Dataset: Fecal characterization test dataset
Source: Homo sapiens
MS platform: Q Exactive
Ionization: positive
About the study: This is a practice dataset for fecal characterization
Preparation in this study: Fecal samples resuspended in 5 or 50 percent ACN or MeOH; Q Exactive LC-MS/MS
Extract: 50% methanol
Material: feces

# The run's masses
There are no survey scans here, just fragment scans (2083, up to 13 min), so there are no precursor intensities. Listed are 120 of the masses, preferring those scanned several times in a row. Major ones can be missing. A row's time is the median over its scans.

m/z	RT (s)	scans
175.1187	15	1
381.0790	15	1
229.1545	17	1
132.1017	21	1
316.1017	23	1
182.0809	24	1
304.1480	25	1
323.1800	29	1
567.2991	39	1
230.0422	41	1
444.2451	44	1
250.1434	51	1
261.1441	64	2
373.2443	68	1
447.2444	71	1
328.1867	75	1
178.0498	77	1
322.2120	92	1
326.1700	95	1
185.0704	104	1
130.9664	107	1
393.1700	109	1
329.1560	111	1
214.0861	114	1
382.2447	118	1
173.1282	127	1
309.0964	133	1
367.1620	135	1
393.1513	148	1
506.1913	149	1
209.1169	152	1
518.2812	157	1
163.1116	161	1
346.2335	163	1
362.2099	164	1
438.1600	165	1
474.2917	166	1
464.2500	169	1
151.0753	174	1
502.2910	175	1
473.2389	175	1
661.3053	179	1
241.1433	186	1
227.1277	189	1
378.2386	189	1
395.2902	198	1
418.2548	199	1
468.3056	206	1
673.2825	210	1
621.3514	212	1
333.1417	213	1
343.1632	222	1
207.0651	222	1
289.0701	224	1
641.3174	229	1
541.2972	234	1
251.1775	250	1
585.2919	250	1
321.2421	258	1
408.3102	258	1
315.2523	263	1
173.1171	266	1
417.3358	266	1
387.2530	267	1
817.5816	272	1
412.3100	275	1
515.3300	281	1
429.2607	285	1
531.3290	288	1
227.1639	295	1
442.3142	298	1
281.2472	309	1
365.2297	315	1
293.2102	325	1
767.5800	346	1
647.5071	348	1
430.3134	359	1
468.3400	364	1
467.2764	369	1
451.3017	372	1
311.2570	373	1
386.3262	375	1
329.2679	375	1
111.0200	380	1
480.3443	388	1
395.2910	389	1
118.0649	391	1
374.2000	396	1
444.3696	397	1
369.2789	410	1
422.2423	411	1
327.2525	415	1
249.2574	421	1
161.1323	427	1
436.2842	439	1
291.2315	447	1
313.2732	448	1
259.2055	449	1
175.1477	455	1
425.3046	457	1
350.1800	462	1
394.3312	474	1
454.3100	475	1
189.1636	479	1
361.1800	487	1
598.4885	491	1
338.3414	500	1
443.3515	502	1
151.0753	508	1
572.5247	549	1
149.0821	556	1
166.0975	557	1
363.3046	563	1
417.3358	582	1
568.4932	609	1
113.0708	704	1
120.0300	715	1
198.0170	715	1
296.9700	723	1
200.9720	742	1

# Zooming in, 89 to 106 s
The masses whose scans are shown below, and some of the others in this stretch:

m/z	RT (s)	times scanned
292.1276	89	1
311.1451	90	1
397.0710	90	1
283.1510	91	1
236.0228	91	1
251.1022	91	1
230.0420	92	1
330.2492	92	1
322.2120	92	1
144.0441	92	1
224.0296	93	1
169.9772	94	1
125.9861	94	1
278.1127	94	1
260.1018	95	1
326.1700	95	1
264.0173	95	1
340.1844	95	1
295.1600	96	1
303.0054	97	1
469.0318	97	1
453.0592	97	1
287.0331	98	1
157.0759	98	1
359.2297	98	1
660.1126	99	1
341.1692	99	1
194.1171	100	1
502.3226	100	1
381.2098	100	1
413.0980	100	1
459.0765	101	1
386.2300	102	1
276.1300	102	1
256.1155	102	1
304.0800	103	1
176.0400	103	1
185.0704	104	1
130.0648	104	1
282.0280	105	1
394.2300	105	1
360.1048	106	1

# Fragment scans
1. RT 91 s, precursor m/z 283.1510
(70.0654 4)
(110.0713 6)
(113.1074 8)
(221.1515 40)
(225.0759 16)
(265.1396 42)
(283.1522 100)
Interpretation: Mass differences fit H2O to 265.1396. By mass alone: 113.1074 C6H13N2+, 110.0713 C5H8N3+, 70.0654 C4H8N+.

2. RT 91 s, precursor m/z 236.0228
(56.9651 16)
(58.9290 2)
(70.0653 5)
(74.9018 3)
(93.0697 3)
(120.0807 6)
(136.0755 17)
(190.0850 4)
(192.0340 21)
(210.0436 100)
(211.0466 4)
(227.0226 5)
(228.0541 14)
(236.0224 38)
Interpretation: Reads as calcium adduct ion (CaC9H10NO4+).

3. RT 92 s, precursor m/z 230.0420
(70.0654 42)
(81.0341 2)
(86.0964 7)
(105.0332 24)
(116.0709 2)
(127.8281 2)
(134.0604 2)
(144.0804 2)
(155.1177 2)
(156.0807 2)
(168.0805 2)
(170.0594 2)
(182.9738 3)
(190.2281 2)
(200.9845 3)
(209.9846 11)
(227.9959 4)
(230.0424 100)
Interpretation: Best ion formula, uncertain: C10H9NNaO4+. This ion alone may not settle the call.

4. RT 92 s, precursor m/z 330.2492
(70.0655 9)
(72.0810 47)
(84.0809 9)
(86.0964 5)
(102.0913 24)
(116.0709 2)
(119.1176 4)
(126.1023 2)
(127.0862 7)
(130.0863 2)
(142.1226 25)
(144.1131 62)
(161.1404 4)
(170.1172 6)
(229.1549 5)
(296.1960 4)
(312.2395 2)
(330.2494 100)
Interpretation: Best ion formula, uncertain: C15H32N5O3+. Class: Carboxylic acids and derivatives.
Peaks:
- m/z 70.0655 C4H8N+
- m/z 72.0810 C4H10N+
- m/z 84.0809 C5H10N+
- m/z 86.0964 C5H12N+
- m/z 102.0913 C5H12NO+
- m/z 119.1176 C5H15N2O+
- m/z 127.0862 C6H11N2O+
- m/z 142.1226 C8H16NO+
- m/z 144.1131 C6H14N3O+
- m/z 161.1404 C6H17N4O+
- m/z 170.1172 C9H16NO2+
- m/z 229.1549 C11H21N2O3+
- m/z 330.2494 C15H32N5O3+ precursor

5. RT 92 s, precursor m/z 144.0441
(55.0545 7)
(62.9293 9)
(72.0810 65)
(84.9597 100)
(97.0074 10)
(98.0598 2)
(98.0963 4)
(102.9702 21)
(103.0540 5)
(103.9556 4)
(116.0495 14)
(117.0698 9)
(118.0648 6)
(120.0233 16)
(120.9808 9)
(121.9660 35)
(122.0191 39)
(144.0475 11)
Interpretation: Ion formula C9H6NO+; adduct and structure open. This ion alone may not settle the call. Much of the strong signal is not assigned to this ion.

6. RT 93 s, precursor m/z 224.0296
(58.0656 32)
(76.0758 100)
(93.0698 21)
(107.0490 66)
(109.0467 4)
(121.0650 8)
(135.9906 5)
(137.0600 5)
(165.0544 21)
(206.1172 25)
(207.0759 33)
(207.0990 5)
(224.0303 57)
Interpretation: No annotation.

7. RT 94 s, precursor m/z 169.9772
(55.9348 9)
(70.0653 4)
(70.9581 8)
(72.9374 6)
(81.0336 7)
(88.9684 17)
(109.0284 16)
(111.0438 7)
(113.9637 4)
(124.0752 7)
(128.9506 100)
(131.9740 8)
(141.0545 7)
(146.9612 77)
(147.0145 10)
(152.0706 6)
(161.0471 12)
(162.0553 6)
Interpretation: Likely inorganic or metal-containing ion.

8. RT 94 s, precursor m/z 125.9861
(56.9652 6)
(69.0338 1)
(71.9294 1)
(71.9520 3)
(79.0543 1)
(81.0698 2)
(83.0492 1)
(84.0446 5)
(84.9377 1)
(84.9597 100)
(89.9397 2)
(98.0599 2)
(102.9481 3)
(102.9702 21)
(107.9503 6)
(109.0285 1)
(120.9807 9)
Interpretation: Reads as calcium adduct ion (CaC3H4NO2+).

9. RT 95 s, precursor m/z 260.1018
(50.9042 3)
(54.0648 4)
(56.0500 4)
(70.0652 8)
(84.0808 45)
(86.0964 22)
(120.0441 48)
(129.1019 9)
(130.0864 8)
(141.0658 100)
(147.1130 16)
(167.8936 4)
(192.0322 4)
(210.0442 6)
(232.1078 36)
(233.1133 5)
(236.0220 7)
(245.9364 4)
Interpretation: Mass differences fit CO to 232.1078. By mass alone: 147.1130 C6H15N2O2+, 141.0658 C6H9N2O2+, 130.0864 C6H12NO2+, 129.1019 C6H13N2O+, 86.0964 C5H12N+, 84.0808 C5H10N+, 70.0652 C4H8N+. Candidate ion formulas, none certain: C13H14N3O3+, score 0.40.

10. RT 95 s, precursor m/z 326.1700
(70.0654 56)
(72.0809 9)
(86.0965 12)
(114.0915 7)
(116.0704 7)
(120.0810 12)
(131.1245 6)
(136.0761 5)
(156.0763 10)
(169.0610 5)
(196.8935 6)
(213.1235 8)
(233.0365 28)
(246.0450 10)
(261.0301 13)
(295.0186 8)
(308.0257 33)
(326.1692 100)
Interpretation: Best ion formula, uncertain: C15H24N3O5+. A better scan would help confirm this.
Peaks:
- m/z 70.0654 C4H8N+
- m/z 72.0809 C4H10N+
- m/z 86.0965 C5H12N+
- m/z 114.0915 C6H12NO+
- m/z 116.0704 C5H10NO2+
- m/z 120.0810 C8H10N+
- m/z 136.0761 C8H10NO+
- m/z 156.0763 C6H10N3O2+
- m/z 169.0610 C7H9N2O3+
- m/z 213.1235 C10H17N2O3+
- m/z 326.1692 C15H24N3O5+ precursor

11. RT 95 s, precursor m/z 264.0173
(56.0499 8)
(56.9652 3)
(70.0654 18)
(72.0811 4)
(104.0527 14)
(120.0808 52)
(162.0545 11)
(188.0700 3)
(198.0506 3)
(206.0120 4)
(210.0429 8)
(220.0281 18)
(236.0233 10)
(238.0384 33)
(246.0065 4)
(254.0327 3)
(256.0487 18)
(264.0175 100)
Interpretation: Mass differences fit CO to 236.0233, CO2 to 220.0281. By mass alone: 70.0654 C4H8N+, 56.0499 C3H6N+.

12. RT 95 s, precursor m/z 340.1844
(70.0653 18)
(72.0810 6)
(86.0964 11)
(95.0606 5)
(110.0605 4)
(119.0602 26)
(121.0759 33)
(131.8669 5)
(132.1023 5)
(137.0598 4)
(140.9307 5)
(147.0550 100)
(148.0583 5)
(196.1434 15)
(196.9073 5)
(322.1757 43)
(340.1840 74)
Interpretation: By mass alone: 121.0759 C7H9N2+, 119.0602 C7H7N2+, 95.0606 C5H7N2+, 86.0964 C5H12N+, 72.0810 C4H10N+, 70.0653 C4H8N+.

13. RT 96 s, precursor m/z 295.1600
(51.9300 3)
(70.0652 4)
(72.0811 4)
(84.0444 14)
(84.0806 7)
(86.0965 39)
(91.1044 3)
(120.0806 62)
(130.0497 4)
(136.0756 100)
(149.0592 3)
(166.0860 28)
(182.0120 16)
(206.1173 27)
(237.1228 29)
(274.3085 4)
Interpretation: By mass alone: 136.0756 C8H10NO+, 120.0806 C8H10N+, 86.0965 C5H12N+, 84.0806 C5H10N+, 84.0444 C4H6NO+.

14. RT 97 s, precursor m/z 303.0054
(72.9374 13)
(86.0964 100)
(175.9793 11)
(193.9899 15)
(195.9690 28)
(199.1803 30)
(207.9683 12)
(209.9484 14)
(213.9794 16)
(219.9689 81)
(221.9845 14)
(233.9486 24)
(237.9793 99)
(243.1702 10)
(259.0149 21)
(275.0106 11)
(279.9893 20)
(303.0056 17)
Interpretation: Likely inorganic or metal-containing ion.

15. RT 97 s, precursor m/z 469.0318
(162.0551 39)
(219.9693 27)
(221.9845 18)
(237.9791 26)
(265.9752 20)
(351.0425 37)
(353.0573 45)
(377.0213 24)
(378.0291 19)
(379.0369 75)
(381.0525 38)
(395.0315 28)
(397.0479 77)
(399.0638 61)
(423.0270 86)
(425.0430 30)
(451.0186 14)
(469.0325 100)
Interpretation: Mass differences fit CO2 to 425.0430, CH2O2 to 423.0270, C2H2O3 to 395.0315.

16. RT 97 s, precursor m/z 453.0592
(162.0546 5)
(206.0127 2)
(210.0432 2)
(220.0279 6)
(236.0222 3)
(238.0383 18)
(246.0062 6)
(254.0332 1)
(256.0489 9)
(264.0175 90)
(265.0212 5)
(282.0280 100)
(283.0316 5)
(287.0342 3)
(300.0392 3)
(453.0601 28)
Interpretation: Candidate ion formulas, none certain: C18H17N2O10S+, score 0.38.

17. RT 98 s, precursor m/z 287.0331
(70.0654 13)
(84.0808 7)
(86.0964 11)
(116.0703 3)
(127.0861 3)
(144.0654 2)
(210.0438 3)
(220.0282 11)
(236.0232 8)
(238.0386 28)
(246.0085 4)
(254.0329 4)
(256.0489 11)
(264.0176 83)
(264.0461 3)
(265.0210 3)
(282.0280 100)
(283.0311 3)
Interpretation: By mass alone: 86.0964 C5H12N+, 84.0808 C5H10N+, 70.0654 C4H8N+.

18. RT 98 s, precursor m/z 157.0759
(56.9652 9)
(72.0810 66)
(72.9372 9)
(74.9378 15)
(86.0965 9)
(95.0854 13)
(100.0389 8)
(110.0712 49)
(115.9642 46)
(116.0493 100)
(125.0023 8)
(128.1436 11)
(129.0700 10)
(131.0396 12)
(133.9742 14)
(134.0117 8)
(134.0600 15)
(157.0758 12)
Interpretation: By mass alone: 129.0700 C10H9+, 116.0493 C8H6N+, 95.0854 C7H11+.

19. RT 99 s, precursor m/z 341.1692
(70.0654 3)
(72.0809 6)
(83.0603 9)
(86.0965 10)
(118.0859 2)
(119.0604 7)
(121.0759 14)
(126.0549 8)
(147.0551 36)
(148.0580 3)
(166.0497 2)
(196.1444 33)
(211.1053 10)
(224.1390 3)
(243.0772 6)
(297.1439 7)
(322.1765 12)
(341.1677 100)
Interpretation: By mass alone: 126.0549 C6H8NO2+, 121.0759 C7H9N2+, 119.0604 C7H7N2+, 118.0859 C5H12NO2+, 86.0965 C5H12N+, 83.0603 C4H7N2+, 72.0809 C4H10N+, 70.0654 C4H8N+.

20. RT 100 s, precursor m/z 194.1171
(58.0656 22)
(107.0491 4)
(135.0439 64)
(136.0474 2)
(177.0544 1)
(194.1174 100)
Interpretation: [M]+ of C11H16NO2; a weak lead is (4-carboxyphenyl)methyl-trimethylazanium, C[N+](C)(C)Cc1ccc(C(=O)O)cc1 or something close to it.
Candidates for C11H16NO2 [M]+, with the chance of each:
- (4-carboxyphenyl)methyl-trimethylazanium, C[N+](C)(C)Cc1ccc(C(=O)O)cc1, p=35%
- (3-carboxyphenyl)methyl-trimethylazanium, C[N+](C)(C)Cc1cccc(C(=O)O)c1, p=6%
- not listed, p=59%
Peaks:
- m/z 58.0656 C3H8N+
- m/z 107.0491 C7H7O+ loss of C4H9NO
- m/z 135.0439 C8H7O2+ loss of C3H9N
- m/z 194.1174 C11H16NO2+ precursor

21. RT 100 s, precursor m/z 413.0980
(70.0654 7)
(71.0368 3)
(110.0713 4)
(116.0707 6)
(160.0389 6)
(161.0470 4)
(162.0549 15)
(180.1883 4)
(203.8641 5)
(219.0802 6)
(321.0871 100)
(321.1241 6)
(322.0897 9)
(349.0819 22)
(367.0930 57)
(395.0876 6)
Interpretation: Mass differences fit CH2O2 to 367.0930, CH2O2 + H2O to 349.0819. Candidate ion formulas, none certain: C20H17N2O8+, score 0.87. Top candidate: [M+H]+ of C20H16N2O8. Assuming C20H17N2O8+: fragment formulas: 395.0876 C20H15N2O7+, 367.0930 C19H15N2O6+, 349.0819 C19H13N2O5+, 321.0871 C18H13N2O4+, 219.0802 C16H11O+, 162.0549 C9H8NO2+, 160.0389 C9H6NO2+, 70.0654 C4H8N+.

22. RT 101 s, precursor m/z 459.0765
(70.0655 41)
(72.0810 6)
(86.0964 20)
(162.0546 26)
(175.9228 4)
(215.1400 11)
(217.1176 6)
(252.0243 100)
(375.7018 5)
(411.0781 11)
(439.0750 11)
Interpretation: By mass alone: 86.0964 C5H12N+, 72.0810 C4H10N+, 70.0655 C4H8N+. Candidate ion formulas, none certain: C15H21N2NaO11P+, score 0.21.

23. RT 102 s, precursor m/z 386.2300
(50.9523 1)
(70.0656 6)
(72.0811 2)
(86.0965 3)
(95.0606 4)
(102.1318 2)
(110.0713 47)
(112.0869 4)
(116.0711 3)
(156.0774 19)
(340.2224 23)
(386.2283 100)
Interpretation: Best ion formula, uncertain: C18H32N3O6+. Class: Carboxylic acids and derivatives.
Peaks:
- m/z 70.0656 C4H8N+
- m/z 72.0811 C4H10N+
- m/z 86.0965 C5H12N+
- m/z 95.0606 C5H7N2+
- m/z 110.0713 C5H8N3+
- m/z 112.0869 C5H10N3+
- m/z 116.0711 C5H10NO2+
- m/z 156.0774 C6H10N3O2+
- m/z 340.2224 C17H30N3O4+ loss of CH2O2
- m/z 386.2283 C18H32N3O6+ precursor

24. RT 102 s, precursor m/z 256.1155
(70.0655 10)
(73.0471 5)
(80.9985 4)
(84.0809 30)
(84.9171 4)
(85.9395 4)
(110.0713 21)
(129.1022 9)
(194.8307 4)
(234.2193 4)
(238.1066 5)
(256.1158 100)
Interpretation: By mass alone: 110.0713 C5H8N3+, 84.0809 C5H10N+, 70.0655 C4H8N+.

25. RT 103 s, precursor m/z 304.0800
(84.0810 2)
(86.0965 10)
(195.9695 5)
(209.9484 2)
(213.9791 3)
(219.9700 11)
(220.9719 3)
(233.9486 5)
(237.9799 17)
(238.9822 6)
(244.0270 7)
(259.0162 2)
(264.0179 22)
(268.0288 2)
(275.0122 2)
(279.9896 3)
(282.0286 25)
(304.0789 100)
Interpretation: By mass alone: 86.0965 C5H12N+, 84.0810 C5H10N+.

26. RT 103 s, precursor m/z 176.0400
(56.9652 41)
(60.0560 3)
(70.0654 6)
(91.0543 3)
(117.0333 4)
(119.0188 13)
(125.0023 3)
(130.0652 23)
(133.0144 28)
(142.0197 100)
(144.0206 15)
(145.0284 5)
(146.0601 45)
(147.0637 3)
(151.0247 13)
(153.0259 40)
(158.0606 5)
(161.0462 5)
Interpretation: By mass alone: 130.0652 C9H8N+.

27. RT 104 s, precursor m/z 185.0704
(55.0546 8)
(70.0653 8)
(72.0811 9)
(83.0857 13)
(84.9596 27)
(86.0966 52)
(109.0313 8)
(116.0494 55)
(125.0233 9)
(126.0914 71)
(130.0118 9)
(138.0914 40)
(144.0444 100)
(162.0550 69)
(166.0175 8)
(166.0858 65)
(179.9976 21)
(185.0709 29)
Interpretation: By mass alone: 116.0494 C8H6N+, 72.0811 C4H10N+, 70.0653 C4H8N+, 55.0546 C4H7+.

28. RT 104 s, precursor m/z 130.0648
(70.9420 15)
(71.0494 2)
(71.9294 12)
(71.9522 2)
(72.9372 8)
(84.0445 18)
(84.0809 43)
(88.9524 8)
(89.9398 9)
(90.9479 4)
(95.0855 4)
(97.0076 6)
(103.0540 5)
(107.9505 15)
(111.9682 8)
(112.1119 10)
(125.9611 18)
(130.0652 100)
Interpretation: Best ion formula, uncertain: C9H8N+. This spectrum alone may not be enough to confirm it. Much of the strong signal is not assigned to this ion.

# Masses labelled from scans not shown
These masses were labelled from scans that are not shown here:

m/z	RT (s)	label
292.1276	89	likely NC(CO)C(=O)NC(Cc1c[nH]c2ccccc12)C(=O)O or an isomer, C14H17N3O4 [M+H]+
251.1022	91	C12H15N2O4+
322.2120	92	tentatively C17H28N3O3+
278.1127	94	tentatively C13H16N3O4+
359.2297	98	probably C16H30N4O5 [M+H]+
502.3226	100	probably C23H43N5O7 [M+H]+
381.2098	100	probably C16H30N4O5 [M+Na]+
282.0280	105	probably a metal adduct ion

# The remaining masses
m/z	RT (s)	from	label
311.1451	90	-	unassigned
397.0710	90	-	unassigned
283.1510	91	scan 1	unassigned
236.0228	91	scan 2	probably a calcium adduct ion
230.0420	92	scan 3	tentatively C10H9NNaO4+
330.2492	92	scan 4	tentatively C15H32N5O3+
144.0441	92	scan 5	probably C9H6NO+ (the spectrum may be mixed)
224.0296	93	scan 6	unassigned
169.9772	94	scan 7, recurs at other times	probably an inorganic or metal-containing ion (perhaps background, or a peak's tail)
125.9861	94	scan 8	probably a calcium adduct ion
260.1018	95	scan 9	unassigned
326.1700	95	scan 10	tentatively C15H24N3O5+
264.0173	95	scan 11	unassigned
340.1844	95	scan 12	unassigned
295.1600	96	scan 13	unassigned
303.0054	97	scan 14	probably an inorganic or metal-containing ion
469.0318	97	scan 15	unassigned
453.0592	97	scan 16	unassigned
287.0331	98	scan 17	unassigned
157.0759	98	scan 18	unassigned
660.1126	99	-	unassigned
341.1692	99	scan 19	unassigned
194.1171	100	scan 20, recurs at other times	tentatively (4-carboxyphenyl)methyl-trimethylazanium or an isomer, C11H16NO2 [M]+, usually a lab contaminant (perhaps background, or a peak's tail)
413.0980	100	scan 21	unassigned
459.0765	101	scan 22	unassigned
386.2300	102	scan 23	tentatively C18H32N3O6+
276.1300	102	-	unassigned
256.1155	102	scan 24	unassigned
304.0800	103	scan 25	unassigned
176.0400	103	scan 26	unassigned
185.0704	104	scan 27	unassigned
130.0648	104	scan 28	tentatively C9H8N+ (the spectrum may be mixed)
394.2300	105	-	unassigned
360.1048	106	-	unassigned